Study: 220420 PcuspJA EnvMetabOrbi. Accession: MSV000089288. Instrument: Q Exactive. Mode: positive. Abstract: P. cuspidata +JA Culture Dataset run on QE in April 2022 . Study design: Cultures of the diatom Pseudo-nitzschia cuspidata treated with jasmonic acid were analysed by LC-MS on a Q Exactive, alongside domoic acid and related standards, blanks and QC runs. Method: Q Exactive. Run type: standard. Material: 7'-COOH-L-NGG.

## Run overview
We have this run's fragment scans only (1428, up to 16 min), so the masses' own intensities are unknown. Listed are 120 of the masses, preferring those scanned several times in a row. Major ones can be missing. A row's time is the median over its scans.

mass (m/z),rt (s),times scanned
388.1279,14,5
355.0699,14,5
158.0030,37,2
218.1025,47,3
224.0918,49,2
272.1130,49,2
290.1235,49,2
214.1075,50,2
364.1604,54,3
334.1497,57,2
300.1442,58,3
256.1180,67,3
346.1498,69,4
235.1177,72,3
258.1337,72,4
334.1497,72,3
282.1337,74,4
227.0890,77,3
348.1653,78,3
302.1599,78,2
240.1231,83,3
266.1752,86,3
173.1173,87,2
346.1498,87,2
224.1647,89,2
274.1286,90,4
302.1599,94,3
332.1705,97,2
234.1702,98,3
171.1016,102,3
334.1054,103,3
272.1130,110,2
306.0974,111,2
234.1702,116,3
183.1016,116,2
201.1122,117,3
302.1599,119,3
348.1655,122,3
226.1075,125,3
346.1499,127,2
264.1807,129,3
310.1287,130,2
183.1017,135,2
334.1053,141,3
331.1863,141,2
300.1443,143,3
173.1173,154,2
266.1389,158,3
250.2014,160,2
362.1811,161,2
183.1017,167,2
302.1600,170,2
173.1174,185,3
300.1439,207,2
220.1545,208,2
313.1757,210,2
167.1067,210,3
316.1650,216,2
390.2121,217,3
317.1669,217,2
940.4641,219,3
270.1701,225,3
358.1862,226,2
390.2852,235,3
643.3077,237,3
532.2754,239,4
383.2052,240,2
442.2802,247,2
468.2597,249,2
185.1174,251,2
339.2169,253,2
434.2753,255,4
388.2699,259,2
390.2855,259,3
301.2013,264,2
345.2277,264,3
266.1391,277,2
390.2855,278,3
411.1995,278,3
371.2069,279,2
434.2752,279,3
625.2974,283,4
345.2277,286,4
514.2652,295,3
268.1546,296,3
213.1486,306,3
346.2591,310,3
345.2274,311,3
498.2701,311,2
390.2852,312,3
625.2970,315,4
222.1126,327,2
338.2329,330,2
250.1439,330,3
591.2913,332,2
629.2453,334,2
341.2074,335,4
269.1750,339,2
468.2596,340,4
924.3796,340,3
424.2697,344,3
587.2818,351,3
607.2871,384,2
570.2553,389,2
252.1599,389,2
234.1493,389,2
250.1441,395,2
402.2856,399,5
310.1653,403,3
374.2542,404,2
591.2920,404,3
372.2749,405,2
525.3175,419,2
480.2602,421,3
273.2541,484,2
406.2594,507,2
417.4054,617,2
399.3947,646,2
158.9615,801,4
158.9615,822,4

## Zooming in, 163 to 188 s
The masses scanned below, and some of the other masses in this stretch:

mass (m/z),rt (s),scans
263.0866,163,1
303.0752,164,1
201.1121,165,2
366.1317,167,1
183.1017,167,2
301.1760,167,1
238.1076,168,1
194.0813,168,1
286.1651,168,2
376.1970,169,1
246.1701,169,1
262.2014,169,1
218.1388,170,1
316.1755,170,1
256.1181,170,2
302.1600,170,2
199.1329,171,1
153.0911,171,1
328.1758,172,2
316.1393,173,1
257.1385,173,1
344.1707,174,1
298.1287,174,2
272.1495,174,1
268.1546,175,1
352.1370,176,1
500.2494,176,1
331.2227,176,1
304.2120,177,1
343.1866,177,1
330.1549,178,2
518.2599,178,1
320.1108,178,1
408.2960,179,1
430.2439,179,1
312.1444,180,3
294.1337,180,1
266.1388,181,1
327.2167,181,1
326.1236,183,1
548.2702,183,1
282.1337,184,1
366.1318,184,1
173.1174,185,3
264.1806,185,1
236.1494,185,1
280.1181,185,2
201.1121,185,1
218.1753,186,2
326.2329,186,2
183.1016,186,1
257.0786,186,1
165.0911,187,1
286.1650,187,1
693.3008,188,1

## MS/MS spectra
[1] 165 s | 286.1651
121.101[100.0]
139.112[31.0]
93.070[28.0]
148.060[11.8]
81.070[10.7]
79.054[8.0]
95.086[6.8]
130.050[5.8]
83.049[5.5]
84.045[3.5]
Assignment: Ion formula C14H24NO5+; adduct and structure open. Likely class: Carboxylic acids and derivatives.
Peak assignments: 79.054 C6H7+ | 81.070 C6H9+ | 83.049 C5H7O+ | 93.070 C7H9+ | 95.086 C7H11+ | 130.050 C5H8NO3+ | 139.112 C9H15O+ | 148.060 C5H10NO4+

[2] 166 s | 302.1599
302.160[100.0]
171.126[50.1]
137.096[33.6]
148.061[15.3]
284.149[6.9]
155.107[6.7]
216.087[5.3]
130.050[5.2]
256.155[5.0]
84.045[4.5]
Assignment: Likely formula C14H23NO6 ([M+H]+, ion C14H24NO6+). Likely class: Carboxylic acids and derivatives.
Peak assignments: 84.045 C4H6NO+ | 130.050 C5H8NO3+ | 148.061 C5H10NO4+ | 155.107 C9H15O2+ | 216.087 C9H14NO5+ loss of C5H10O | 256.155 C13H22NO4+ loss of CH2O2 | 284.149 C14H22NO5+ loss of H2O | 302.160 C14H24NO6+ precursor

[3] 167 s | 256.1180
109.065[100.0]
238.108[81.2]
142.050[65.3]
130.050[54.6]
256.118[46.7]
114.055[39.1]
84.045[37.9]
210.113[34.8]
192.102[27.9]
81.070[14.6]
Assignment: Ion formula C12H18NO5+; adduct and structure open. Likely class: Carboxylic acids and derivatives.
Peak assignments: 81.070 C6H9+ | 84.045 C4H6NO+ | 109.065 C7H9O+ | 114.055 C5H8NO2+ | 130.050 C5H8NO3+ | 142.050 C6H8NO3+ | 192.102 C11H14NO2+ loss of CH2O2 + H2O | 210.113 C11H16NO3+ loss of CH2O2 | 238.108 C12H16NO4+ loss of H2O | 256.118 C12H18NO5+ precursor

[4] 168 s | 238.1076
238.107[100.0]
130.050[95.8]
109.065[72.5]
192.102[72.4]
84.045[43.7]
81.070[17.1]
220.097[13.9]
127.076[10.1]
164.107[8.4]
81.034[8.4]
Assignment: Ion formula C12H16NO4+; adduct and structure open. Likely class: Carboxylic acids and derivatives.
Peak assignments: 81.034 C5H5O+ | 81.070 C6H9+ | 84.045 C4H6NO+ | 109.065 C7H9O+ | 127.076 C7H11O2+ | 130.050 C5H8NO3+ | 164.107 C10H14NO+ loss of C2H2O3 | 192.102 C11H14NO2+ loss of CH2O2 | 220.097 C12H14NO3+ loss of H2O | 238.107 C12H16NO4+ precursor

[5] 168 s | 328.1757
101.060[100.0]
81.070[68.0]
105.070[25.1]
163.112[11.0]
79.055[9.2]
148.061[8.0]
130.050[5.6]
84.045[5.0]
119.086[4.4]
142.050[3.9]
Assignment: Ion formula C16H26NO6+; adduct and structure open.
Peak assignments: 79.055 C6H7+ | 81.070 C6H9+ | 84.045 C4H6NO+ | 101.060 C5H9O2+ | 105.070 C8H9+ | 119.086 C9H11+ | 130.050 C5H8NO3+ | 148.061 C5H10NO4+ | 163.112 C11H15O+

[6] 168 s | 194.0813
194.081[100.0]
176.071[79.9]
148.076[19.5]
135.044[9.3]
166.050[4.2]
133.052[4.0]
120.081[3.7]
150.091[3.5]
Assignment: Likely formula C10H11NO3 ([M+H]+, ion C10H12NO3+).
Peak assignments: 120.081 C8H10N+ loss of C2H2O3 | 135.044 C8H7O2+ loss of C2H5NO | 148.076 C9H10NO+ loss of CH2O2 | 150.091 C9H12NO+ loss of CO2 | 166.050 C8H8NO3+ loss of C2H4 | 176.071 C10H10NO2+ loss of H2O | 194.081 C10H12NO3+ precursor

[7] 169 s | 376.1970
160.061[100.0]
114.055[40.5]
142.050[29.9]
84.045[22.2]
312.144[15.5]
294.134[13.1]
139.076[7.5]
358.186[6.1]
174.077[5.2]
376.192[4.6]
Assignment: Likely formula C17H29NO8 ([M+H]+, ion C17H30NO8+).
Peak assignments: 84.045 C4H6NO+ | 114.055 C5H8NO2+ | 139.076 C8H11O2+ | 142.050 C6H8NO3+ | 160.061 C6H10NO4+ | 174.077 C7H12NO4+ | 294.134 C15H20NO5+ | 312.144 C15H22NO6+ | 358.186 C17H28NO7+ loss of H2O

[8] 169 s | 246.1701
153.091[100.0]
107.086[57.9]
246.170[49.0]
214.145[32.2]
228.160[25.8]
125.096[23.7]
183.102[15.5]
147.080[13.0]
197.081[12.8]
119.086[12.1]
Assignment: Ion formula C12H24NO4+; adduct and structure open.
Peak assignments: 107.086 C8H11+ | 119.086 C9H11+ | 125.096 C8H13O+ | 147.080 C10H11O+ | 153.091 C9H13O2+ | 183.102 C10H15O3+ | 214.145 C11H20NO3+ loss of CH4O | 228.160 C12H22NO3+ loss of H2O | 246.170 C12H24NO4+ precursor

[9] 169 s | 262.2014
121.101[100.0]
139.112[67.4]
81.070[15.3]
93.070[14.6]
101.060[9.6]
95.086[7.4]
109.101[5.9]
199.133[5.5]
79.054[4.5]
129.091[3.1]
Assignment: Ion formula C13H28NO4+; adduct and structure open.
Peak assignments: 79.054 C6H7+ | 81.070 C6H9+ | 93.070 C7H9+ | 95.086 C7H11+ | 101.060 C5H9O2+ | 109.101 C8H13+ | 139.112 C9H15O+ | 199.133 C11H19O3+

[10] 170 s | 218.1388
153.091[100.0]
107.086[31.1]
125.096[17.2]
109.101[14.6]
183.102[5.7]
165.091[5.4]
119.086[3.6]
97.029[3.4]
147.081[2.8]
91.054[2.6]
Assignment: Ion formula C10H20NO4+; adduct and structure open.
Peak assignments: 107.086 C8H11+ | 109.101 C8H13+ | 125.096 C8H13O+ loss of C2H7NO3 | 153.091 C9H13O2+ | 165.091 C10H13O2+ loss of 2 H2O + NH3 | 183.102 C10H15O3+ loss of H2O + NH3

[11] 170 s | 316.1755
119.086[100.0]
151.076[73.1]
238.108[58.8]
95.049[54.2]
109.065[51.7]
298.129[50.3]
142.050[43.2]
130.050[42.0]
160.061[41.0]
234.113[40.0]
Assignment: Likely formula C15H25NO6 ([M+H]+, ion C15H26NO6+).
Peak assignments: 95.049 C6H7O+ | 109.065 C7H9O+ | 119.086 C9H11+ | 130.050 C5H8NO3+ | 142.050 C6H8NO3+ | 151.076 C9H11O2+ | 160.061 C6H10NO4+ | 234.113 C13H16NO3+ | 238.108 C12H16NO4+

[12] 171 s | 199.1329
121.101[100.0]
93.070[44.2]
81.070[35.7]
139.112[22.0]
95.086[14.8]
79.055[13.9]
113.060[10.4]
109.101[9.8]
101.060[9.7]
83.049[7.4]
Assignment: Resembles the [M+H]+ spectrum of 3-hydroxy-8-undecenoic acid (CCC=CCCCCC(O)CC(=O)O, m/z 201.1485); the precursor differs by -H2. Formula C11H18O3, [M+H]+. Treat the relationship as a lead only.
Peak assignments: 79.055 C6H7+ | 81.070 C6H9+ | 83.049 C5H7O+ | 93.070 C7H9+ | 95.086 C7H11+ | 139.112 C9H15O+ loss of C2H4O2

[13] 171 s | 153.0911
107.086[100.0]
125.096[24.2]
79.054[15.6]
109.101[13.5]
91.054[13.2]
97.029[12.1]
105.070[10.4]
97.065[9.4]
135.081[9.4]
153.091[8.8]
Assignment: Ion formula C9H13O2+; adduct and structure open. May be an in-source fragment.
Peak assignments: 79.054 C6H7+ loss of C3H6O2 | 91.054 C7H7+ loss of C2H6O2 | 97.029 C5H5O2+ loss of C4H8 | 97.065 C6H9O+ loss of C3H4O | 105.070 C8H9+ loss of CH4O2 | 107.086 C8H11+ loss of CH2O2 | 109.101 C8H13+ loss of CO2 | 125.096 C8H13O+ loss of CO | 135.081 C9H11O+ loss of H2O | 153.091 C9H13O2+ precursor

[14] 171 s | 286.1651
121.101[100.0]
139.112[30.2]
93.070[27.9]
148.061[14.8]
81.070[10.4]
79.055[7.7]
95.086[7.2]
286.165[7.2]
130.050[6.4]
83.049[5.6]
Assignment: Ion formula C14H24NO5+; adduct and structure open. Likely class: Carboxylic acids and derivatives.
Peak assignments: 79.055 C6H7+ | 81.070 C6H9+ | 83.049 C5H7O+ | 93.070 C7H9+ | 95.086 C7H11+ | 130.050 C5H8NO3+ | 139.112 C9H15O+ | 148.061 C5H10NO4+ | 286.165 C14H24NO5+ precursor

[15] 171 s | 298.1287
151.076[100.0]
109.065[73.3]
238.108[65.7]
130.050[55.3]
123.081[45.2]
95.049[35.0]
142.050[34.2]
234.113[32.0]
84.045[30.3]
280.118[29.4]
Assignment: Ion formula C14H20NO6+; adduct and structure open. Likely class: Carboxylic acids and derivatives.
Peak assignments: 84.045 C4H6NO+ | 95.049 C6H7O+ | 109.065 C7H9O+ | 123.081 C8H11O+ | 130.050 C5H8NO3+ | 142.050 C6H8NO3+ | 151.076 C9H11O2+ | 234.113 C13H16NO3+ loss of CH2O2 + H2O | 238.108 C12H16NO4+ loss of C2H4O2 | 280.118 C14H18NO5+ loss of H2O

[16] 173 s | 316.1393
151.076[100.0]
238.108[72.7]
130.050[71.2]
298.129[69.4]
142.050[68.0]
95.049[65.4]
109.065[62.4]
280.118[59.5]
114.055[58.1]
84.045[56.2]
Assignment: Ion formula C14H22NO7+; adduct and structure open. Likely class: Carboxylic acids and derivatives.
Peak assignments: 84.045 C4H6NO+ | 95.049 C6H7O+ | 109.065 C7H9O+ | 114.055 C5H8NO2+ | 130.050 C5H8NO3+ | 142.050 C6H8NO3+ | 151.076 C9H11O2+ | 238.108 C12H16NO4+ loss of C2H6O3 | 280.118 C14H18NO5+ loss of 2 H2O | 298.129 C14H20NO6+ loss of H2O

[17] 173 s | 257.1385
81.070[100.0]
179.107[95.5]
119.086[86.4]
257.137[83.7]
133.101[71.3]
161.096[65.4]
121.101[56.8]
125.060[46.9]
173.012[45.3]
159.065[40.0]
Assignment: Candidate ion formulas, none certain: C13H21O5+, score 0.58. If right, neutral C13H20O5, [M+H]+. If C13H21O5+: fragments: 179.107 C11H15O2+, 161.096 C11H13O+, 159.065 C7H11O4+, 133.101 C10H13+, 125.060 C7H9O2+, 119.086 C9H11+, 81.070 C6H9+.

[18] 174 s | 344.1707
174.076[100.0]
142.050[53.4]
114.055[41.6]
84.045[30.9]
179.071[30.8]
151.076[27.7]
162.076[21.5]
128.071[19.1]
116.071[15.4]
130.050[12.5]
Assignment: Ion formula probably C16H26NO7+.
Peak assignments: 84.045 C4H6NO+ | 114.055 C5H8NO2+ | 116.071 C5H10NO2+ | 128.071 C6H10NO2+ | 130.050 C5H8NO3+ | 142.050 C6H8NO3+ | 151.076 C9H11O2+ | 162.076 C6H12NO4+ | 174.076 C7H12NO4+ | 179.071 C10H11O3+

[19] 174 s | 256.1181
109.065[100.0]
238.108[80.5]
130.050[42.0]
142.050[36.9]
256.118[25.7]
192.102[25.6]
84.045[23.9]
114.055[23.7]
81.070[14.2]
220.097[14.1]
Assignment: Likely formula C12H17NO5 ([M+H]+, ion C12H18NO5+).
Peak assignments: 81.070 C6H9+ | 84.045 C4H6NO+ | 109.065 C7H9O+ | 114.055 C5H8NO2+ | 130.050 C5H8NO3+ | 142.050 C6H8NO3+ | 192.102 C11H14NO2+ loss of CH2O2 + H2O | 220.097 C12H14NO3+ loss of 2 H2O | 238.108 C12H16NO4+ loss of H2O | 256.118 C12H18NO5+ precursor

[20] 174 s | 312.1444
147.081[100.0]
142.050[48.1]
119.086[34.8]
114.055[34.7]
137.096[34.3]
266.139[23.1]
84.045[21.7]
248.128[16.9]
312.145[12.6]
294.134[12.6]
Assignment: Likely formula C15H21NO6 ([M+H]+, ion C15H22NO6+).
Peak assignments: 84.045 C4H6NO+ | 114.055 C5H8NO2+ | 119.086 C9H11+ | 142.050 C6H8NO3+ | 147.081 C10H11O+ | 248.128 C14H18NO3+ loss of CH2O2 + H2O | 266.139 C14H20NO4+ loss of CH2O2 | 294.134 C15H20NO5+ loss of H2O | 312.145 C15H22NO6+ precursor

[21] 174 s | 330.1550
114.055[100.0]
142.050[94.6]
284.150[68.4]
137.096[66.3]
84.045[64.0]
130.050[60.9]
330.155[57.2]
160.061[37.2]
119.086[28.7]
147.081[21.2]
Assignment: Likely formula C15H23NO7 ([M+H]+, ion C15H24NO7+). Likely class: Carboxylic acids and derivatives.
Peak assignments: 84.045 C4H6NO+ | 114.055 C5H8NO2+ | 119.086 C9H11+ | 130.050 C5H8NO3+ | 142.050 C6H8NO3+ | 147.081 C10H11O+ | 160.061 C6H10NO4+ | 284.150 C14H22NO5+ loss of CH2O2 | 330.155 C15H24NO7+ precursor

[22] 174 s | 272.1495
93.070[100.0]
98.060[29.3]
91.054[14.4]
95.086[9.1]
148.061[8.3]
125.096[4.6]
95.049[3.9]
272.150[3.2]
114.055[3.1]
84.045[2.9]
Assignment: Ion formula C13H22NO5+; adduct and structure open. Likely class: Carboxylic acids and derivatives.
Peak assignments: 91.054 C7H7+ | 93.070 C7H9+ | 95.086 C7H11+ | 98.060 C5H8NO+ | 125.096 C8H13O+ | 148.061 C5H10NO4+ | 272.150 C13H22NO5+ precursor

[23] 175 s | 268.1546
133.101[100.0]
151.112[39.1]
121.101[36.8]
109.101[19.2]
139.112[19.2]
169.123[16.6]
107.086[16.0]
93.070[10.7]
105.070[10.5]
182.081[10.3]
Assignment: Ion formula C14H22NO4+; adduct and structure open.
Peak assignments: 93.070 C7H9+ | 105.070 C8H9+ | 107.086 C8H11+ | 109.101 C8H13+ | 133.101 C10H13+ | 139.112 C9H15O+ | 151.112 C10H15O+ | 169.123 C10H17O2+ loss of C4H5NO2 | 182.081 C9H12NO3+ loss of C5H10O

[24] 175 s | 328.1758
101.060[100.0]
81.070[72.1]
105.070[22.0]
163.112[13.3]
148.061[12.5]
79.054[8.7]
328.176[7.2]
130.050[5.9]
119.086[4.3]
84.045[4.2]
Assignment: Ion formula C16H26NO6+; adduct and structure open.
Peak assignments: 79.054 C6H7+ | 81.070 C6H9+ | 84.045 C4H6NO+ | 101.060 C5H9O2+ | 105.070 C8H9+ | 119.086 C9H11+ | 130.050 C5H8NO3+ | 148.061 C5H10NO4+ | 163.112 C11H15O+ | 328.176 C16H26NO6+ precursor

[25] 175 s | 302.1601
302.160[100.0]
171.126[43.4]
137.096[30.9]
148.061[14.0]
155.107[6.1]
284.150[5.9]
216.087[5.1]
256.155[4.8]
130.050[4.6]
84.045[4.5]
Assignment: Likely formula C14H23NO6 ([M+H]+, ion C14H24NO6+). Likely class: Carboxylic acids and derivatives.
Peak assignments: 84.045 C4H6NO+ | 130.050 C5H8NO3+ | 148.061 C5H10NO4+ | 155.107 C9H15O2+ | 216.087 C9H14NO5+ loss of C5H10O | 256.155 C13H22NO4+ loss of CH2O2 | 284.150 C14H22NO5+ loss of H2O | 302.160 C14H24NO6+ precursor

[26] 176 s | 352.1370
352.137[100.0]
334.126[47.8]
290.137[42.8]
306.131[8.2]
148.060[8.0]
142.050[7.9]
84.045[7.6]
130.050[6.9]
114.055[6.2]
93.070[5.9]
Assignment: Ion formula probably C15H23NNaO7+.
Peak assignments: 84.045 C4H6NO+ | 93.070 C7H9+ | 114.055 C5H8NO2+ | 130.050 C5H8NO3+ | 142.050 C6H8NO3+ | 148.060 C5H10NO4+ | 290.137 C14H21NNaO4+ loss of CH2O3 | 306.131 C14H21NNaO5+ loss of CH2O2 | 334.126 C15H21NNaO6+ loss of H2O | 352.137 C15H23NNaO7+ precursor

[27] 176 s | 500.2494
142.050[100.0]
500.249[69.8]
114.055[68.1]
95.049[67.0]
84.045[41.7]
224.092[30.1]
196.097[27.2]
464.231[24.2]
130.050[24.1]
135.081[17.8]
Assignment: Ion formula probably C24H38NO10+.
Peak assignments: 95.049 C6H7O+ | 135.081 C9H11O+ | 196.097 C10H14NO3+ | 224.092 C11H14NO4+ | 500.249 C24H38NO10+ precursor

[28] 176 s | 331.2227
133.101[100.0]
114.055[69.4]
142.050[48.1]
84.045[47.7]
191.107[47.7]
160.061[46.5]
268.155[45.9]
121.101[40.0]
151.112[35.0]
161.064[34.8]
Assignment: By mass alone: 160.061 C6H10NO4+, 151.112 C10H15O+, 142.050 C6H8NO3+, 133.101 C10H13+, 114.055 C5H8NO2+, 84.045 C4H6NO+. Possible markers: 84.045 (glutamate or glutamine fragment).

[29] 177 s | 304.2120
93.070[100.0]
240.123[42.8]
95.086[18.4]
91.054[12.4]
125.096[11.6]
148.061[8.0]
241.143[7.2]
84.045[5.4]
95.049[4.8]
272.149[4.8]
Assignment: Ion formula probably C15H30NO5+. Another ion of the same compound would help confirm this.
Peak assignments: 84.045 C4H6NO+ | 91.054 C7H7+ | 93.070 C7H9+ | 95.049 C6H7O+ | 95.086 C7H11+ | 125.096 C8H13O+ | 148.061 C5H10NO4+ | 241.143 C13H21O4+

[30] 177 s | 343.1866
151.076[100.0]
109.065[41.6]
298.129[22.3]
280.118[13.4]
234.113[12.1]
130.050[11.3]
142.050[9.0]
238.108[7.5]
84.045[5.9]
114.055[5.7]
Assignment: Ion formula probably C16H27N2O6+.
Peak assignments: 84.045 C4H6NO+ | 109.065 C7H9O+ | 114.055 C5H8NO2+ | 130.050 C5H8NO3+ | 142.050 C6H8NO3+ | 151.076 C9H11O2+ | 234.113 C13H16NO3+ | 238.108 C12H16NO4+ | 280.118 C14H18NO5+ | 298.129 C14H20NO6+ loss of C2H7N

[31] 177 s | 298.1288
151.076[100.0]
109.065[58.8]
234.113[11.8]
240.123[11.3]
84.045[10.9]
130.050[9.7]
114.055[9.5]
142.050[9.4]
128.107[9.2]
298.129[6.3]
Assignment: Ion formula C14H20NO6+; adduct and structure open. Likely class: Carboxylic acids and derivatives.
Peak assignments: 84.045 C4H6NO+ | 109.065 C7H9O+ | 114.055 C5H8NO2+ | 128.107 C7H14NO+ | 130.050 C5H8NO3+ | 142.050 C6H8NO3+ | 151.076 C9H11O2+ | 234.113 C13H16NO3+ loss of CH2O2 + H2O | 240.123 C12H18NO4+ loss of C2H2O2 | 298.129 C14H20NO6+ precursor

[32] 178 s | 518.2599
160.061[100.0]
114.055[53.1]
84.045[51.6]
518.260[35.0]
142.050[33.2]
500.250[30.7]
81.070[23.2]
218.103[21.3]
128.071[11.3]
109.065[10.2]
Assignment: Ion formula probably C24H40NO11+.
Peak assignments: 81.070 C6H9+ | 84.045 C4H6NO+ | 109.065 C7H9O+ | 114.055 C5H8NO2+ | 128.071 C6H10NO2+ | 142.050 C6H8NO3+ | 160.061 C6H10NO4+ | 218.103 C9H16NO5+ | 500.250 C24H38NO10+ loss of H2O | 518.260 C24H40NO11+ precursor

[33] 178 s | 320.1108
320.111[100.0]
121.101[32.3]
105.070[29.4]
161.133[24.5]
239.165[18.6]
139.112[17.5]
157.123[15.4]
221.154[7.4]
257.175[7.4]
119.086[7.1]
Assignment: Ion formula C14H19NNaO6+; adduct and structure open. Likely class: Carboxylic acids and derivatives. Another ion of the same compound would help confirm this.
Peak assignments: 105.070 C8H9+ | 119.086 C9H11+ | 139.112 C9H15O+ | 157.123 C9H17O2+ | 161.133 C12H17+ | 320.111 C14H19NNaO6+ precursor

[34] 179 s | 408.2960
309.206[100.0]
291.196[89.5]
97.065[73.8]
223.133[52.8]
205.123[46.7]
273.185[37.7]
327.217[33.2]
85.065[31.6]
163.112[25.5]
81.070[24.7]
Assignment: Candidate ion formulas, none certain: C20H42NO7+, score 0.79. If right, neutral C20H38O7, [M+NH4]+. If C20H42NO7+: assigned product ions: 327.217 C18H31O5+, 309.206 C18H29O4+, 291.196 C18H27O3+, 223.133 C13H19O3+, 205.123 C13H17O2+, 163.112 C11H15O+, 97.065 C6H9O+, 85.065 C5H9O+, 81.070 C6H9+.

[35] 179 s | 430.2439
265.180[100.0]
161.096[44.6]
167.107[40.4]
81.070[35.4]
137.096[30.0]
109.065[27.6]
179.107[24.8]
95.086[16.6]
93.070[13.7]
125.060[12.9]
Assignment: Ion formula probably C21H36NO8+.
Peak assignments: 81.070 C6H9+ | 93.070 C7H9+ | 95.086 C7H11+ | 109.065 C7H9O+ | 125.060 C7H9O2+ | 161.096 C11H13O+ | 167.107 C10H15O2+ | 179.107 C11H15O2+ | 265.180 C16H25O3+

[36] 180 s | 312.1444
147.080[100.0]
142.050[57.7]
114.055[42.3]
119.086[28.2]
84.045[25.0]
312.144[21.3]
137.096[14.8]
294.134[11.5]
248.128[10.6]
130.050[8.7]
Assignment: Likely formula C15H21NO6 ([M+H]+, ion C15H22NO6+).
Peak assignments: 84.045 C4H6NO+ | 114.055 C5H8NO2+ | 119.086 C9H11+ | 130.050 C5H8NO3+ | 142.050 C6H8NO3+ | 147.080 C10H11O+ | 248.128 C14H18NO3+ loss of CH2O2 + H2O | 294.134 C15H20NO5+ loss of H2O | 312.144 C15H22NO6+ precursor

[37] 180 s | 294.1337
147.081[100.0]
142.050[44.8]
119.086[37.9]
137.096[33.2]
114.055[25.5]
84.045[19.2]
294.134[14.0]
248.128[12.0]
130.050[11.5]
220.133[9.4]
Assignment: Ion formula C15H20NO5+; adduct and structure open.
Peak assignments: 84.045 C4H6NO+ | 114.055 C5H8NO2+ | 119.086 C9H11+ | 130.050 C5H8NO3+ | 142.050 C6H8NO3+ | 147.081 C10H11O+ | 220.133 C13H18NO2+ loss of C2H2O3 | 248.128 C14H18NO3+ loss of CH2O2 | 294.134 C15H20NO5+ precursor

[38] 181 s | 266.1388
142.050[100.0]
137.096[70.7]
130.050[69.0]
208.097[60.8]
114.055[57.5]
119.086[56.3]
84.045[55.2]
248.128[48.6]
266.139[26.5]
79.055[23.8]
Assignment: Ion formula C14H20NO4+; adduct and structure open. Likely class: Carboxylic acids and derivatives.
Peak assignments: 79.055 C6H7+ | 84.045 C4H6NO+ | 114.055 C5H8NO2+ | 119.086 C9H11+ | 130.050 C5H8NO3+ | 142.050 C6H8NO3+ | 208.097 C11H14NO3+ loss of C3H6O | 248.128 C14H18NO3+ loss of H2O | 266.139 C14H20NO4+ precursor

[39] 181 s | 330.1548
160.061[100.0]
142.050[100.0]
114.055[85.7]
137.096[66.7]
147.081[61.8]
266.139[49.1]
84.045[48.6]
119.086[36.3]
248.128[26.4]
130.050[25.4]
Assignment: Likely formula C15H23NO7 ([M+H]+, ion C15H24NO7+).
Peak assignments: 84.045 C4H6NO+ | 114.055 C5H8NO2+ | 119.086 C9H11+ | 130.050 C5H8NO3+ | 142.050 C6H8NO3+ | 147.081 C10H11O+ | 160.061 C6H10NO4+ | 248.128 C14H18NO3+ | 266.139 C14H20NO4+ loss of CH2O2 + H2O

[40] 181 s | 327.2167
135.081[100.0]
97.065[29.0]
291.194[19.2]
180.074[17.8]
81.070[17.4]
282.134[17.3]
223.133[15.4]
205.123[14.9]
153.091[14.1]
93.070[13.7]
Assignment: Ion formula C18H31O5+; adduct and structure open.
Peak assignments: 81.070 C6H9+ | 93.070 C7H9+ | 97.065 C6H9O+ | 135.081 C9H11O+ | 153.091 C9H13O2+ | 223.133 C13H19O3+

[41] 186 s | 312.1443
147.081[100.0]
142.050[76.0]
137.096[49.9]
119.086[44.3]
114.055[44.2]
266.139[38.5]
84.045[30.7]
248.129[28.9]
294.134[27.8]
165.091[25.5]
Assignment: Ion formula C15H22NO6+; adduct and structure open.
Peak assignments: 84.045 C4H6NO+ | 114.055 C5H8NO2+ | 119.086 C9H11+ | 142.050 C6H8NO3+ | 147.081 C10H11O+ | 165.091 C10H13O2+ | 248.129 C14H18NO3+ loss of CH2O2 + H2O | 266.139 C14H20NO4+ loss of CH2O2 | 294.134 C15H20NO5+ loss of H2O

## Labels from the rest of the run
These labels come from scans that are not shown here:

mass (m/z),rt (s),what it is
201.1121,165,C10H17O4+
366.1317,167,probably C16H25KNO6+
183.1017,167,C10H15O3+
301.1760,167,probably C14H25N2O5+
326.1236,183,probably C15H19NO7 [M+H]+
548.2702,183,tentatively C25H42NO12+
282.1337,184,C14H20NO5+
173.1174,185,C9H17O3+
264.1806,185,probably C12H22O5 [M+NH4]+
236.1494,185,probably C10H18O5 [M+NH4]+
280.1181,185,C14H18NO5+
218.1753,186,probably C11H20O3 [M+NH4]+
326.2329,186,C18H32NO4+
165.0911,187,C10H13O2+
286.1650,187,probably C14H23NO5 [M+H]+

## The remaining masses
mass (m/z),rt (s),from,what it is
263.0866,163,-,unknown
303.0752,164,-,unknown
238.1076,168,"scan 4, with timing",probably [M+H-H2O]+ of the molecule that gives 256.1181 (C12H17NO5)
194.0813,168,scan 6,probably C10H11NO3 [M+H]+
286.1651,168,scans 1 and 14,C14H24NO5+
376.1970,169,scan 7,probably C17H29NO8 [M+H]+
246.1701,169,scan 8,C12H24NO4+
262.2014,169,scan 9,C13H28NO4+
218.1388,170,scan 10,C10H20NO4+
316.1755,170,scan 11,probably C15H25NO6 [M+H]+
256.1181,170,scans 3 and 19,probably C12H17NO5 [M+H]+
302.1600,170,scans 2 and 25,probably C14H23NO6 [M+H]+
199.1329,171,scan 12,probably C11H18O3 [M+H]+
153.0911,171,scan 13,probably C9H13O2+
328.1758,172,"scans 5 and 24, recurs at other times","C16H26NO6+ (perhaps background, or a peak's tail)"
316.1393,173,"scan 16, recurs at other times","C14H22NO7+ (perhaps background, or a peak's tail)"
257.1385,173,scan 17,unknown
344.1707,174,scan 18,tentatively C16H26NO7+
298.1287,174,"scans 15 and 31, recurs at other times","C14H20NO6+ (perhaps background, or a peak's tail)"
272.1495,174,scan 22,C13H22NO5+
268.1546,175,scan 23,C14H22NO4+
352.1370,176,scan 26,tentatively C15H23NNaO7+
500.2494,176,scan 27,tentatively C24H38NO10+
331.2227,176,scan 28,unknown
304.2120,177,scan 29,tentatively C15H30NO5+
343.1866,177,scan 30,tentatively C16H27N2O6+
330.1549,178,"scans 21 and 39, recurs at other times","probably C15H23NO7 [M+H]+ (perhaps background, or a peak's tail)"
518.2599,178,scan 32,tentatively C24H40NO11+
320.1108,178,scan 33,probably C14H19NNaO6+
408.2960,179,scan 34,unknown
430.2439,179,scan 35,tentatively C21H36NO8+
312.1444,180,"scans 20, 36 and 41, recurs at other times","probably C15H21NO6 [M+H]+ (perhaps background, or a peak's tail)"
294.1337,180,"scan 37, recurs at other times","C15H20NO5+ (perhaps background, or a peak's tail)"
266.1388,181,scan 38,C14H20NO4+
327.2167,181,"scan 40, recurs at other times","C18H31O5+ (perhaps background, or a peak's tail)"
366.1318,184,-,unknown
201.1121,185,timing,probably [M+H-H2O]+ of the molecule that gives 236.1494 (C10H18O5)
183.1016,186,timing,probably [M+H-2H2O]+ of the molecule that gives 236.1494 (C10H18O5)
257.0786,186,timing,probably [M+K]+ of the molecule that gives 236.1494 (C10H18O5)
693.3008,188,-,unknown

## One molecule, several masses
- At 170 s, 2 masses probably come from one molecule, C12H17NO5: 256.1181 [M+H]+ and 238.1076 [M+H-H2O]+.
- At 185 s, 4 masses probably come from one molecule, C10H18O5: 236.1494 [M+NH4]+, 257.0786 [M+K]+, 201.1121 [M+H-H2O]+ and 183.1016 [M+H-2H2O]+.